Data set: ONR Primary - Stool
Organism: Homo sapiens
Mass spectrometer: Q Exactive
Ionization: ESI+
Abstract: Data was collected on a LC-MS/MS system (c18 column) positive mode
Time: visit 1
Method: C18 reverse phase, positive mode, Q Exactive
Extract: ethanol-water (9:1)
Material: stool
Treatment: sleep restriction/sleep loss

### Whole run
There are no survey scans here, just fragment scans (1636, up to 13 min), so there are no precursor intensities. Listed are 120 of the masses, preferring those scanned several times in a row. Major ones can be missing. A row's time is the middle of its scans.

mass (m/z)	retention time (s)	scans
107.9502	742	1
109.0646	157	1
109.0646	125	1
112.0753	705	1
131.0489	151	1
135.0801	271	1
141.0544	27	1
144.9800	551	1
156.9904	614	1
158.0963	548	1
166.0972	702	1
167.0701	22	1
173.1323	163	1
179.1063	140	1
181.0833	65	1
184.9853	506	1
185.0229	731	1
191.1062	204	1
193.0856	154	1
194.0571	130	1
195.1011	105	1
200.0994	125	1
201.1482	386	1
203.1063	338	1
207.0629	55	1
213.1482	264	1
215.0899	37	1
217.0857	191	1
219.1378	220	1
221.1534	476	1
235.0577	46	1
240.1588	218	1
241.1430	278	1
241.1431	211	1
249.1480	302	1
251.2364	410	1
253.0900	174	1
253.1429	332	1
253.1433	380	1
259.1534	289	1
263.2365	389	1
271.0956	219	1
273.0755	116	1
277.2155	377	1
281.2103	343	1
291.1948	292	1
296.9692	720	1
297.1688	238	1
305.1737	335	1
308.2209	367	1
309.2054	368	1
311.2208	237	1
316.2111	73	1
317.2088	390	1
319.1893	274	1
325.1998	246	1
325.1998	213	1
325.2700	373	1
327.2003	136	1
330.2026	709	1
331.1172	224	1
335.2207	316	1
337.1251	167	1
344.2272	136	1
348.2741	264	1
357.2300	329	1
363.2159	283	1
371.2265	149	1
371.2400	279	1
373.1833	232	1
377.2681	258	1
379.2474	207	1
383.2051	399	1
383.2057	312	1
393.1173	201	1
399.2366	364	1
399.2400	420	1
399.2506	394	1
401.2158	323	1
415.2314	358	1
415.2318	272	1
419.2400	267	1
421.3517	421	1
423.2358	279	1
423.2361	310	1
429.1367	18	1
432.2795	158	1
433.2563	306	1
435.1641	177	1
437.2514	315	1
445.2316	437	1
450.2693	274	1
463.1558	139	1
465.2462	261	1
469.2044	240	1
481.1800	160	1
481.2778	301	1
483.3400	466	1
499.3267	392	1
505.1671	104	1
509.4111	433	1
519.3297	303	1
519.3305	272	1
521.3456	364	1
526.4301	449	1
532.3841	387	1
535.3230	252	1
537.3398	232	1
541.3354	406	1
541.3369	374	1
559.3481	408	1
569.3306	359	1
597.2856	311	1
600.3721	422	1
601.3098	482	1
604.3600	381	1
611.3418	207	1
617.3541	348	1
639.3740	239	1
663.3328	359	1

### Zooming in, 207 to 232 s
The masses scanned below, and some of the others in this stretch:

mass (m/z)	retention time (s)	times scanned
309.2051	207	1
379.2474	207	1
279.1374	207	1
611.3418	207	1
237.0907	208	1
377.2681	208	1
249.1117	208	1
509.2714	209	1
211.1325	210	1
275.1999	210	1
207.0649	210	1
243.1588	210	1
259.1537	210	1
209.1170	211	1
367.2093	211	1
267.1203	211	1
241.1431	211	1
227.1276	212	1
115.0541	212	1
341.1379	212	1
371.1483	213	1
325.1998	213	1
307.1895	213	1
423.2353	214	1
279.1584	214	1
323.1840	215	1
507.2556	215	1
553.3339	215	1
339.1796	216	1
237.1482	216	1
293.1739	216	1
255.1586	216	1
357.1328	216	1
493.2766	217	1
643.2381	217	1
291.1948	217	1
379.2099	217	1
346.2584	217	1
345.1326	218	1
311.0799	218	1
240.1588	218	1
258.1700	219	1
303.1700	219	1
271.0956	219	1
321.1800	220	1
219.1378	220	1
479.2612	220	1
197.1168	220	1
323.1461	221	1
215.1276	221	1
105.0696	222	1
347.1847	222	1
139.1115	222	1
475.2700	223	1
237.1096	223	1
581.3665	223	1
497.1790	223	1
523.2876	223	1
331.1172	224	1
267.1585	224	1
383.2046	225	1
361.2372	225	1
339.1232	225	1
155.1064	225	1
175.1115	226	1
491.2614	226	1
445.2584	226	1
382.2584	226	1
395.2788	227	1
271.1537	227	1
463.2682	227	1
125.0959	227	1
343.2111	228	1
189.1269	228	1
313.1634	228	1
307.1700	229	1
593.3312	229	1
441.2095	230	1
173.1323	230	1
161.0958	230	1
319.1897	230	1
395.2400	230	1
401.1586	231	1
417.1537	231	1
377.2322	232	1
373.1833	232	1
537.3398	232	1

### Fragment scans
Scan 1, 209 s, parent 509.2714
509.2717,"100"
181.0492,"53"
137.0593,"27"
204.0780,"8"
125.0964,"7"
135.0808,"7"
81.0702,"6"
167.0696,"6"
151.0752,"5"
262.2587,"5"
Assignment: Candidate ion formulas, none certain: C25H42NaO9+, score 0.84. Top candidate: [M+Na]+ of C25H42O9. Under C25H42NaO9+: assigned ions: 181.0492 C9H9O4+, 167.0696 C9H11O3+, 151.0752 C9H11O2+, 137.0593 C8H9O2+, 81.0702 C6H9+.

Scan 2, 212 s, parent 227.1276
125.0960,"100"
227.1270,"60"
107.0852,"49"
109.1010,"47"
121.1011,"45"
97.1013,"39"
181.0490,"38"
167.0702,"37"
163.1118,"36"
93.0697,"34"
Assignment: The ion is C12H19O4+. This scan alone may not settle the call.
Assigned peaks: 227.1270 C12H19O4+ precursor; 167.0702 C9H11O3+ (loss of C3H8O); 163.1118 C11H15O+ (loss of CH2O2 + H2O); 109.1010 C8H13+; 107.0852 C8H11+; 97.1013 C7H13+; 93.0697 C7H9+

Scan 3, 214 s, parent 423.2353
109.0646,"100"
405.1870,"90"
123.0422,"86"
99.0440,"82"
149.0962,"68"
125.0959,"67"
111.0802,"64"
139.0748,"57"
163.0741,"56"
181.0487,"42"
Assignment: Fragments with one fitting formula: 149.0962 C10H13O+, 111.0802 C7H11O+, 109.0646 C7H9O+, 99.0440 C5H7O2+.

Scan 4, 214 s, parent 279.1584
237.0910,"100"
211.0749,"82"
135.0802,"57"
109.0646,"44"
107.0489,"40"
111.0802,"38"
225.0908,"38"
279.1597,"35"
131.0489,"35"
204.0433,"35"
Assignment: Likely formula C16H22O4 ([M+H]+, ion C16H23O4+).
Assigned peaks: 279.1597 C16H23O4+ precursor; 131.0489 C9H7O+; 111.0802 C7H11O+; 109.0646 C7H9O+; 107.0489 C7H7O+

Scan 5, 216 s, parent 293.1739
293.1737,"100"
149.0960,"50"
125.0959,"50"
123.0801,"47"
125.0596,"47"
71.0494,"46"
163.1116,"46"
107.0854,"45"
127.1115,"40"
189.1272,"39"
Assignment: The ion is C17H25O4+.
Assigned peaks: 293.1737 C17H25O4+ precursor; 189.1272 C13H17O+; 163.1116 C11H15O+; 149.0960 C10H13O+; 127.1115 C8H15O+; 125.0596 C7H9O2+; 107.0854 C8H11+; 71.0494 C4H7O+

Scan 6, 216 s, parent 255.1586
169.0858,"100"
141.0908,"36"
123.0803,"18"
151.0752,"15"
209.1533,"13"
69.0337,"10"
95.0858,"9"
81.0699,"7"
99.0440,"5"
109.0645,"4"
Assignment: The ion is C14H23O4+.
Assigned peaks: 209.1533 C13H21O2+ (loss of CH2O2); 169.0858 C9H13O3+ (loss of C5H10O); 151.0752 C9H11O2+; 141.0908 C8H13O2+; 109.0645 C7H9O+; 99.0440 C5H7O2+; 95.0858 C7H11+; 81.0699 C6H9+; 69.0337 C4H5O+

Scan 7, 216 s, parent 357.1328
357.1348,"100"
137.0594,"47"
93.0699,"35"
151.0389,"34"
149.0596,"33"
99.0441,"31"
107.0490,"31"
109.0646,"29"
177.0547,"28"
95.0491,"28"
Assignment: Tentative composition C20H21O6+.
Assigned peaks: 357.1348 C20H21O6+ precursor; 177.0547 C10H9O3+; 151.0389 C8H7O3+; 149.0596 C9H9O2+; 137.0594 C8H9O2+; 109.0646 C7H9O+; 107.0490 C7H7O+; 99.0441 C5H7O2+; 95.0491 C6H7O+; 93.0699 C7H9+

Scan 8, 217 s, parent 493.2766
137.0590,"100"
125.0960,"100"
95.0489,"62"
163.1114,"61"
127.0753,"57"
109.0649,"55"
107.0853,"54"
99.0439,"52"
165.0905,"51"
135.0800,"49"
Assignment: Fragments with one fitting formula: 163.1114 C11H15O+, 127.0753 C7H11O2+, 109.0649 C7H9O+, 107.0853 C8H11+, 99.0439 C5H7O2+, 95.0489 C6H7O+.

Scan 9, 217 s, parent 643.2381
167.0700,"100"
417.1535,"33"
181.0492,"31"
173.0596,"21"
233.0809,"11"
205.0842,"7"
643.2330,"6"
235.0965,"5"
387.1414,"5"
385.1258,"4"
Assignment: Likely formula C33H38O13 ([M+H]+, ion C33H39O13+). Likely class: Furanoid lignans.
Assigned peaks: 643.2330 C33H39O13+ precursor; 417.1535 C22H25O8+; 235.0965 C13H15O4+; 233.0809 C13H13O4+; 181.0492 C9H9O4+; 173.0596 C11H9O2+; 167.0700 C9H11O3+

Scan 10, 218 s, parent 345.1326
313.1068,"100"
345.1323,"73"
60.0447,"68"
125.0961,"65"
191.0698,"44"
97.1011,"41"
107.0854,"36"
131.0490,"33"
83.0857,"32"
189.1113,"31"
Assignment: Tentative composition C19H21O6+.
Assigned peaks: 345.1323 C19H21O6+ precursor; 313.1068 C18H17O5+ (loss of CH4O); 191.0698 C11H11O3+; 131.0490 C9H7O+; 107.0854 C8H11+; 97.1011 C7H13+; 83.0857 C6H11+

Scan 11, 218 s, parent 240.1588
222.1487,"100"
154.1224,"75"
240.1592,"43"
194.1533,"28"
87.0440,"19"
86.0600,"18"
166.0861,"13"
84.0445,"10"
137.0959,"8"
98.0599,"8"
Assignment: The ion is C13H22NO3+.
Assigned peaks: 240.1592 C13H22NO3+ precursor; 222.1487 C13H20NO2+ (loss of H2O); 194.1533 C12H20NO+ (loss of CH2O2); 166.0861 C9H12NO2+ (loss of C4H10O); 154.1224 C9H16NO+ (loss of C4H6O2); 137.0959 C9H13O+; 98.0599 C5H8NO+; 87.0440 C4H7O2+; 86.0600 C4H8NO+; 84.0445 C4H6NO+

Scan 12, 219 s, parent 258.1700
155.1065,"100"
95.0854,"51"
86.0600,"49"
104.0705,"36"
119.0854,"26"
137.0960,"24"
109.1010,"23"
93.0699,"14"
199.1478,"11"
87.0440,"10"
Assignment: Likely formula C13H23NO4 ([M+H]+, ion C13H24NO4+).
Assigned peaks: 155.1065 C9H15O2+; 137.0960 C9H13O+; 119.0854 C9H11+; 109.1010 C8H13+; 104.0705 C4H10NO2+; 95.0854 C7H11+; 93.0699 C7H9+; 87.0440 C4H7O2+; 86.0600 C4H8NO+

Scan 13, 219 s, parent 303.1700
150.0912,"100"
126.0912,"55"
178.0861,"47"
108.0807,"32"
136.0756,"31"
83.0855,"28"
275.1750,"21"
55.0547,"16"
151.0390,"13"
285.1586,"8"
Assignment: The ion is C17H23N2O3+.
Assigned peaks: 285.1586 C17H21N2O2+ (loss of H2O); 275.1750 C16H23N2O2+ (loss of CO); 178.0861 C10H12NO2+; 151.0390 C8H7O3+; 150.0912 C9H12NO+; 136.0756 C8H10NO+; 126.0912 C7H12NO+; 108.0807 C7H10N+; 83.0855 C6H11+; 55.0547 C4H7+

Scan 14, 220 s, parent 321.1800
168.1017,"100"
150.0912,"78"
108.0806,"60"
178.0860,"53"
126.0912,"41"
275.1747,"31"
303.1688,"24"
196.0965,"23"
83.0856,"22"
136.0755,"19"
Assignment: Likely formula C17H24N2O4 ([M+H]+, ion C17H25N2O4+).
Assigned peaks: 275.1747 C16H23N2O2+ (loss of CH2O2); 196.0965 C10H14NO3+; 178.0860 C10H12NO2+; 168.1017 C9H14NO2+; 150.0912 C9H12NO+; 136.0755 C8H10NO+; 126.0912 C7H12NO+; 108.0806 C7H10N+; 83.0856 C6H11+

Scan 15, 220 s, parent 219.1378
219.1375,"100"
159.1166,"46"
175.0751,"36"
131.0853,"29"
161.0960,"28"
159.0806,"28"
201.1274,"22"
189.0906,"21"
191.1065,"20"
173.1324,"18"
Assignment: The ion is C14H19O2+.
Assigned peaks: 219.1375 C14H19O2+ precursor; 201.1274 C14H17O+ (loss of H2O); 191.1065 C12H15O2+ (loss of C2H4); 189.0906 C12H13O2+ (loss of C2H6); 175.0751 C11H11O2+ (loss of C3H8); 173.1324 C13H17+ (loss of CH2O2); 161.0960 C11H13O+ (loss of C3H6O); 159.1166 C12H15+ (loss of C2H4O2); 159.0806 C11H11O+ (loss of C3H8O); 131.0853 C10H11+ (loss of C4H8O2)

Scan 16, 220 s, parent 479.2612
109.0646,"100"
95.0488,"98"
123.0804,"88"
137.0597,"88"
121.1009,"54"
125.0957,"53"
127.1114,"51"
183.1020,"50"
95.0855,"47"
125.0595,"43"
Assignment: Fragments with one fitting formula: 137.0597 C8H9O2+, 127.1114 C8H15O+, 125.0595 C7H9O2+, 109.0646 C7H9O+, 95.0855 C7H11+, 95.0488 C6H7O+.

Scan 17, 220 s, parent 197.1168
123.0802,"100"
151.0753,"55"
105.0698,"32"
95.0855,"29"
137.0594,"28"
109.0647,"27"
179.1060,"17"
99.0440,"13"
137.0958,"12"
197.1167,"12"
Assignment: The ion is C11H17O3+.
Assigned peaks: 197.1167 C11H17O3+ precursor; 179.1060 C11H15O2+ (loss of H2O); 151.0753 C9H11O2+ (loss of C2H6O); 137.0958 C9H13O+ (loss of C2H4O2); 137.0594 C8H9O2+ (loss of C3H8O); 109.0647 C7H9O+ (loss of C4H8O2); 105.0698 C8H9+ (loss of C3H8O3); 99.0440 C5H7O2+ (loss of C6H10O); 95.0855 C7H11+

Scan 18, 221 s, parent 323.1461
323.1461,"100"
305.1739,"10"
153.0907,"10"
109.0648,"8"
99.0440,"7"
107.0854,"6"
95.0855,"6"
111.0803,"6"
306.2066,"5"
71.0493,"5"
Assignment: The ion is C15H24NaO6+. This ion alone may not settle the call.
Assigned peaks: 323.1461 C15H24NaO6+ precursor; 153.0907 C9H13O2+; 111.0803 C7H11O+; 109.0648 C7H9O+; 107.0854 C8H11+; 99.0440 C5H7O2+; 95.0855 C7H11+; 71.0493 C4H7O+

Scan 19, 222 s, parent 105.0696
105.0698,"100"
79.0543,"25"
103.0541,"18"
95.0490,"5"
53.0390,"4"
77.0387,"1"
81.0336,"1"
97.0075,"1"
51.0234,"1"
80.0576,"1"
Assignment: The ion is C8H9+.
Assigned peaks: 105.0698 C8H9+ precursor; 79.0543 C6H7+ (loss of C2H2); 53.0390 C4H5+ (loss of C4H4)

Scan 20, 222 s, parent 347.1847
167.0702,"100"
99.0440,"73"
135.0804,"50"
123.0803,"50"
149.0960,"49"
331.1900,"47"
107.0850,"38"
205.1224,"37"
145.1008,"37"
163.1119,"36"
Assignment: Tentative composition C20H27O5+. This ion alone may not settle the call.
Assigned peaks: 205.1224 C13H17O2+; 167.0702 C9H11O3+; 163.1119 C11H15O+; 149.0960 C10H13O+; 145.1008 C11H13+; 107.0850 C8H11+; 99.0440 C5H7O2+

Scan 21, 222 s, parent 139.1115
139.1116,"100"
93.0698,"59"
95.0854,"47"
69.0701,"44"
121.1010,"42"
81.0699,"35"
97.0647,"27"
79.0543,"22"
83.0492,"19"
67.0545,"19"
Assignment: The ion is C9H15O+.
Assigned peaks: 139.1116 C9H15O+ precursor; 97.0647 C6H9O+ (loss of C3H6); 95.0854 C7H11+ (loss of C2H4O); 93.0698 C7H9+ (loss of C2H6O); 83.0492 C5H7O+ (loss of C4H8); 81.0699 C6H9+ (loss of C3H6O); 79.0543 C6H7+ (loss of C3H8O); 69.0701 C5H9+ (loss of C4H6O); 67.0545 C5H7+ (loss of C4H8O)

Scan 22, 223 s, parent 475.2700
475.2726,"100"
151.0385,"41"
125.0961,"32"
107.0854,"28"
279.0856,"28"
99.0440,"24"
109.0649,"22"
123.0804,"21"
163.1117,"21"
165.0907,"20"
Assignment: Fragments with one fitting formula: 163.1117 C11H15O+, 151.0385 C8H7O3+, 109.0649 C7H9O+, 107.0854 C8H11+, 99.0440 C5H7O2+. Candidate ion formulas, none certain: C24H43O7S+, score 0.17.

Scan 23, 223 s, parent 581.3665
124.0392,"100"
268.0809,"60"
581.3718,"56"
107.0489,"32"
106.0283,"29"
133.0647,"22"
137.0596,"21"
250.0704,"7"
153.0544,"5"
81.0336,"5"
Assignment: Fragments with one fitting formula: 153.0544 C8H9O3+, 137.0596 C8H9O2+, 124.0392 C6H6NO2+, 107.0489 C7H7O+, 81.0336 C5H5O+.

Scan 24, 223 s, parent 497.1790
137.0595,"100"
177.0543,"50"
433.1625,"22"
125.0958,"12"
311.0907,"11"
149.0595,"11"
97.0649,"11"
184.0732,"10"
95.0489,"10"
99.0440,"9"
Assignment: Likely formula C27H28O9 ([M+H]+, ion C27H29O9+).
Assigned peaks: 311.0907 C18H15O5+; 177.0543 C10H9O3+; 149.0595 C9H9O2+; 137.0595 C8H9O2+; 99.0440 C5H7O2+; 97.0649 C6H9O+; 95.0489 C6H7O+

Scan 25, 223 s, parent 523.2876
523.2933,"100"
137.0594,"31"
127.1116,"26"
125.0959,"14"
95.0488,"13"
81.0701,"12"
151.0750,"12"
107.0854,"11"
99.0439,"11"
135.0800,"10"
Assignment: Fragments with one fitting formula: 127.1116 C8H15O+, 107.0854 C8H11+, 99.0439 C5H7O2+, 95.0488 C6H7O+, 81.0701 C6H9+.

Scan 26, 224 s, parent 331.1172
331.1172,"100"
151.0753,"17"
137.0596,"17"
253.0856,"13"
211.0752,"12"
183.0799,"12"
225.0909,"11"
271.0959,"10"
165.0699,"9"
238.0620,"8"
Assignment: The ion is C18H19O6+.
Assigned peaks: 331.1172 C18H19O6+ precursor; 271.0959 C16H15O4+ (loss of C2H4O2); 253.0856 C16H13O3+ (loss of C2H6O3); 238.0620 C15H10O3+•; 225.0909 C15H13O2+; 211.0752 C14H11O2+; 183.0799 C13H11O+; 165.0699 C13H9+; 151.0753 C9H11O2+; 137.0596 C8H9O2+

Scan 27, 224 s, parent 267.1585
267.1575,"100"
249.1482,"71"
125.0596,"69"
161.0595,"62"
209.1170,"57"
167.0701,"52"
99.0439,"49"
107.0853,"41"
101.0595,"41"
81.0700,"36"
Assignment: The ion is C15H23O4+.
Assigned peaks: 267.1575 C15H23O4+ precursor; 249.1482 C15H21O3+ (loss of H2O); 209.1170 C12H17O3+ (loss of C3H6O); 167.0701 C9H11O3+; 125.0596 C7H9O2+; 107.0853 C8H11+; 101.0595 C5H9O2+; 99.0439 C5H7O2+; 81.0700 C6H9+

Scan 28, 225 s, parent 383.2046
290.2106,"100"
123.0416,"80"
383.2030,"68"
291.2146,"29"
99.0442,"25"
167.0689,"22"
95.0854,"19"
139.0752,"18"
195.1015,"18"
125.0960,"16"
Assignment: Fragments with one fitting formula: 99.0442 C5H7O2+, 95.0854 C7H11+.

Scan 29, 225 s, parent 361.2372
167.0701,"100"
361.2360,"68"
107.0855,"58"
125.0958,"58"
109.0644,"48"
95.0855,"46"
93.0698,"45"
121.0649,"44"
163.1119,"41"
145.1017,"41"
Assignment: The ion is C22H33O4+.
Assigned peaks: 361.2360 C22H33O4+ precursor; 167.0701 C9H11O3+; 163.1119 C11H15O+; 145.1017 C11H13+; 121.0649 C8H9O+; 109.0644 C7H9O+; 107.0855 C8H11+; 95.0855 C7H11+; 93.0698 C7H9+

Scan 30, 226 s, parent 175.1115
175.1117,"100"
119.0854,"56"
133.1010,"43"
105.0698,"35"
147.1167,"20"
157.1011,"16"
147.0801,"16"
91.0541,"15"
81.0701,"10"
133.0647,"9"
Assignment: The ion is C12H15O+.
Assigned peaks: 175.1117 C12H15O+ precursor; 157.1011 C12H13+ (loss of H2O); 147.1167 C11H15+ (loss of CO); 147.0801 C10H11O+ (loss of C2H4); 133.1010 C10H13+ (loss of C2H2O); 133.0647 C9H9O+ (loss of C3H6); 119.0854 C9H11+ (loss of C3H4O); 105.0698 C8H9+ (loss of C4H6O); 91.0541 C7H7+ (loss of C5H8O); 81.0701 C6H9+ (loss of C6H6O)

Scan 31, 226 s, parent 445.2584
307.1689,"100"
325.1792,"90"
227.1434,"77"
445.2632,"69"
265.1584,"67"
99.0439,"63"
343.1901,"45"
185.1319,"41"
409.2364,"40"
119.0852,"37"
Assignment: Candidate ion formulas, none certain: C26H37O6+, score 0.84. Under C26H37O6+: fragment formulas: 409.2364 C26H33O4+, 343.1901 C21H27O4+, 325.1792 C21H25O3+, 265.1584 C19H21O+, 227.1434 C16H19O+, 185.1319 C14H17+, 119.0852 C9H11+, 99.0439 C5H7O2+.

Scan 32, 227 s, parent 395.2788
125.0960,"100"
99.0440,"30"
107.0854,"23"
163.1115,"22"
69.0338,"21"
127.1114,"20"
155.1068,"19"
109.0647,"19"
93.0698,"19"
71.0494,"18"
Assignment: The ion is C23H39O5+. This ion alone may not settle the call.
Assigned peaks: 163.1115 C11H15O+; 155.1068 C9H15O2+; 127.1114 C8H15O+; 109.0647 C7H9O+; 107.0854 C8H11+; 99.0440 C5H7O2+; 93.0698 C7H9+; 71.0494 C4H7O+; 69.0338 C4H5O+

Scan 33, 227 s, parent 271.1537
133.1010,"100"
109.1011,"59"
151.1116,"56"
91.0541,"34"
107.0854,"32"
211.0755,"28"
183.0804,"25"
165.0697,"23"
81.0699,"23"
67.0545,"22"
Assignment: The ion is C14H23O5+.
Assigned peaks: 183.0804 C13H11O+; 151.1116 C10H15O+; 133.1010 C10H13+; 109.1011 C8H13+; 107.0854 C8H11+; 91.0541 C7H7+; 81.0699 C6H9+; 67.0545 C5H7+

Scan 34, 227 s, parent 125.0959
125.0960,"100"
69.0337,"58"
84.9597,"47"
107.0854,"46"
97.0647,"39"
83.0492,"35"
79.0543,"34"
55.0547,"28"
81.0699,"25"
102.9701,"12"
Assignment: The ion is C8H13O+.
Assigned peaks: 107.0854 C8H11+ (loss of H2O); 97.0647 C6H9O+ (loss of C2H4); 83.0492 C5H7O+ (loss of C3H6); 81.0699 C6H9+ (loss of C2H4O); 79.0543 C6H7+ (loss of C2H6O); 69.0337 C4H5O+ (loss of C4H8); 55.0547 C4H7+ (loss of C4H6O)

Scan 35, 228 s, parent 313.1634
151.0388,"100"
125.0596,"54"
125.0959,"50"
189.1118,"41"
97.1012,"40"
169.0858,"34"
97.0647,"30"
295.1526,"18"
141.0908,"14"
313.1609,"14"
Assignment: The ion is C16H25O6+.
Assigned peaks: 313.1609 C16H25O6+ precursor; 189.1118 C9H17O4+; 169.0858 C9H13O3+; 151.0388 C8H7O3+; 141.0908 C8H13O2+; 125.0596 C7H9O2+; 97.1012 C7H13+; 97.0647 C6H9O+

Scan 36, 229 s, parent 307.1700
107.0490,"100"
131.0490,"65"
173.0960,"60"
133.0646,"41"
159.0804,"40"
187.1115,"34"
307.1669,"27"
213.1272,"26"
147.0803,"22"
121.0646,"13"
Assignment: The ion is C21H23O2+.
Assigned peaks: 307.1669 C21H23O2+ precursor; 213.1272 C15H17O+ (loss of C6H6O); 187.1115 C13H15O+; 173.0960 C12H13O+; 159.0804 C11H11O+; 147.0803 C10H11O+; 133.0646 C9H9O+; 131.0490 C9H7O+; 121.0646 C8H9O+; 107.0490 C7H7O+

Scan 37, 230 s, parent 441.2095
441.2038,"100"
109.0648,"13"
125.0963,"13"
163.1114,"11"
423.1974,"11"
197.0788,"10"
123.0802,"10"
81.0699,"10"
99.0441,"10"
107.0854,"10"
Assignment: Fragments with one fitting formula: 163.1114 C11H15O+, 109.0648 C7H9O+, 107.0854 C8H11+, 99.0441 C5H7O2+, 81.0699 C6H9+. Candidate ion formulas, none certain: C20H34NaO9+, score 0.30.

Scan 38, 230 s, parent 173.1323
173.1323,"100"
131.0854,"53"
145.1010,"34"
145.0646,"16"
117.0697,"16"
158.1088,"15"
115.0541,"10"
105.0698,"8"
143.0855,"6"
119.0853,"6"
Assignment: The ion is C13H17+.
Assigned peaks: 173.1323 C13H17+ precursor; 158.1088 C12H14+•; 145.1010 C11H13+ (loss of C2H4); 143.0855 C11H11+ (loss of C2H6); 131.0854 C10H11+ (loss of C3H6); 119.0853 C9H11+ (loss of C4H6); 117.0697 C9H9+ (loss of C4H8); 115.0541 C9H7+ (loss of C4H10); 105.0698 C8H9+ (loss of C5H8)

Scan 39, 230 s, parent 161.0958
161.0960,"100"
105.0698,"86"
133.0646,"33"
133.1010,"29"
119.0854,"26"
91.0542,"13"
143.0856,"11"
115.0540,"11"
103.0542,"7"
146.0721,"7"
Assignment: The ion is C11H13O+.
Assigned peaks: 161.0960 C11H13O+ precursor; 143.0856 C11H11+ (loss of H2O); 133.1010 C10H13+ (loss of CO); 133.0646 C9H9O+ (loss of C2H4); 119.0854 C9H11+ (loss of C2H2O); 115.0540 C9H7+ (loss of C2H6O); 105.0698 C8H9+ (loss of C3H4O); 103.0542 C8H7+ (loss of C3H6O); 91.0542 C7H7+ (loss of C4H6O)

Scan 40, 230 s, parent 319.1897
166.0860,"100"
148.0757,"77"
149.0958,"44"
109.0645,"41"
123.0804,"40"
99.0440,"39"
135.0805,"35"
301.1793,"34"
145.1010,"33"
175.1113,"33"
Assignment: Losses from the precursor: H2O to 301.1793. Fragments with one fitting formula: 149.0958 C10H13O+, 145.1010 C11H13+, 109.0645 C7H9O+, 99.0440 C5H7O2+.

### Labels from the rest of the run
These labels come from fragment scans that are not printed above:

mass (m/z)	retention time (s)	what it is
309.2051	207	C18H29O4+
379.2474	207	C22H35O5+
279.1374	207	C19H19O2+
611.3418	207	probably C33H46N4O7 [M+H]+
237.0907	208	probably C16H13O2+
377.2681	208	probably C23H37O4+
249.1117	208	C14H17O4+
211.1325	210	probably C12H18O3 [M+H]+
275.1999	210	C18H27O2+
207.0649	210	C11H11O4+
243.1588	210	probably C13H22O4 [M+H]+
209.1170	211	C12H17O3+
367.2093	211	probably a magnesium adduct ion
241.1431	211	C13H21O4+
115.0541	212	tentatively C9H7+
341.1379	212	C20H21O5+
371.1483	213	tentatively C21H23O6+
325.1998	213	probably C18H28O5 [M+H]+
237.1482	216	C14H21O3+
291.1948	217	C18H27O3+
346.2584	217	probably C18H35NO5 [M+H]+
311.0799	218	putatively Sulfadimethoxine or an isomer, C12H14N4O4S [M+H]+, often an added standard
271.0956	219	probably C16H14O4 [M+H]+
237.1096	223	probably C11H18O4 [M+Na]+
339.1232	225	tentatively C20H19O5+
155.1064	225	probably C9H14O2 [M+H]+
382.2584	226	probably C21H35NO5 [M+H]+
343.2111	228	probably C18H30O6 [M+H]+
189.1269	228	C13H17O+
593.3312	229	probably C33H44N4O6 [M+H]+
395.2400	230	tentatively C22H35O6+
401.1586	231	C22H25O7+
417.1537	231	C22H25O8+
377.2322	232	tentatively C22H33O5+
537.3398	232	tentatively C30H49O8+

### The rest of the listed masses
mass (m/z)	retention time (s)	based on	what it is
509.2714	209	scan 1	unlabelled
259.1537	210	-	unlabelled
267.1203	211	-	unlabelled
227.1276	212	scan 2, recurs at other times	probably C12H19O4+ (perhaps background, or a peak's tail)
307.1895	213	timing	probably [M+H-H2O]+ of the molecule that gives 325.1998 (C18H28O5)
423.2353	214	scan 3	unlabelled
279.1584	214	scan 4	probably C16H22O4 [M+H]+
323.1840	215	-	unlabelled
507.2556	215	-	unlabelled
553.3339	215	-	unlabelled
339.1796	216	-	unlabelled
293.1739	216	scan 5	C17H25O4+
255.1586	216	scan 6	C14H23O4+
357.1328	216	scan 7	tentatively C20H21O6+
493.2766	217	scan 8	unlabelled
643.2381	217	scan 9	probably C33H38O13 [M+H]+
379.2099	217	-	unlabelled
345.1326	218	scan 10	tentatively C19H21O6+
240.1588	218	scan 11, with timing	probably [M+H-H2O]+ of the molecule that gives 258.1700 (C13H23NO4)
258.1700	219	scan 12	probably C13H23NO4 [M+H]+
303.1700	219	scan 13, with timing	probably [M+H-H2O]+ of the molecule that gives 321.1800 (C17H24N2O4)
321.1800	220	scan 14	probably C17H24N2O4 [M+H]+
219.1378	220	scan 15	C14H19O2+
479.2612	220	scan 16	unlabelled
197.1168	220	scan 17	C11H17O3+
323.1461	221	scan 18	probably C15H24NaO6+
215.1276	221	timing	probably [M+H]+ of the molecule that gives 237.1096 (C11H18O4)
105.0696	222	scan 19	C8H9+
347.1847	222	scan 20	tentatively C20H27O5+
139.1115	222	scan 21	C9H15O+
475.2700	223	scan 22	unlabelled
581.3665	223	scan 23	unlabelled
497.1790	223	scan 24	probably C27H28O9 [M+H]+
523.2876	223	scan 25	unlabelled
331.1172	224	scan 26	C18H19O6+
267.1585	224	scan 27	C15H23O4+
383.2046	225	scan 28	unlabelled
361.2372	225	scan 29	C22H33O4+
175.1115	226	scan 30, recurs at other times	C12H15O+ (perhaps background, or a peak's tail)
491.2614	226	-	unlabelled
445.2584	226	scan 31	unlabelled
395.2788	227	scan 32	probably C23H39O5+
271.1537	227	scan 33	C14H23O5+
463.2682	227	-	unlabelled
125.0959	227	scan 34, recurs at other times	C8H13O+ (perhaps background, or a peak's tail)
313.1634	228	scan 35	C16H25O6+
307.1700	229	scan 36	C21H23O2+
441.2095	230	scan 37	unlabelled
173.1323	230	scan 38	C13H17+
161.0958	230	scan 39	C11H13O+
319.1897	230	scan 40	unlabelled
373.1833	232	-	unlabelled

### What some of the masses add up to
- At 213 s, 2 masses probably come from one molecule, C18H28O5: 325.1998 [M+H]+ and 307.1895 [M+H-H2O]+.
- At 219 s, 2 masses probably come from one molecule, C13H23NO4: 258.1700 [M+H]+ and 240.1588 [M+H-H2O]+.
- At 220 s, 2 masses probably come from one molecule, C17H24N2O4: 321.1800 [M+H]+ and 303.1700 [M+H-H2O]+.
- At 223 s, 2 masses probably come from one molecule, C11H18O4: 237.1096 [M+Na]+ and 215.1276 [M+H]+.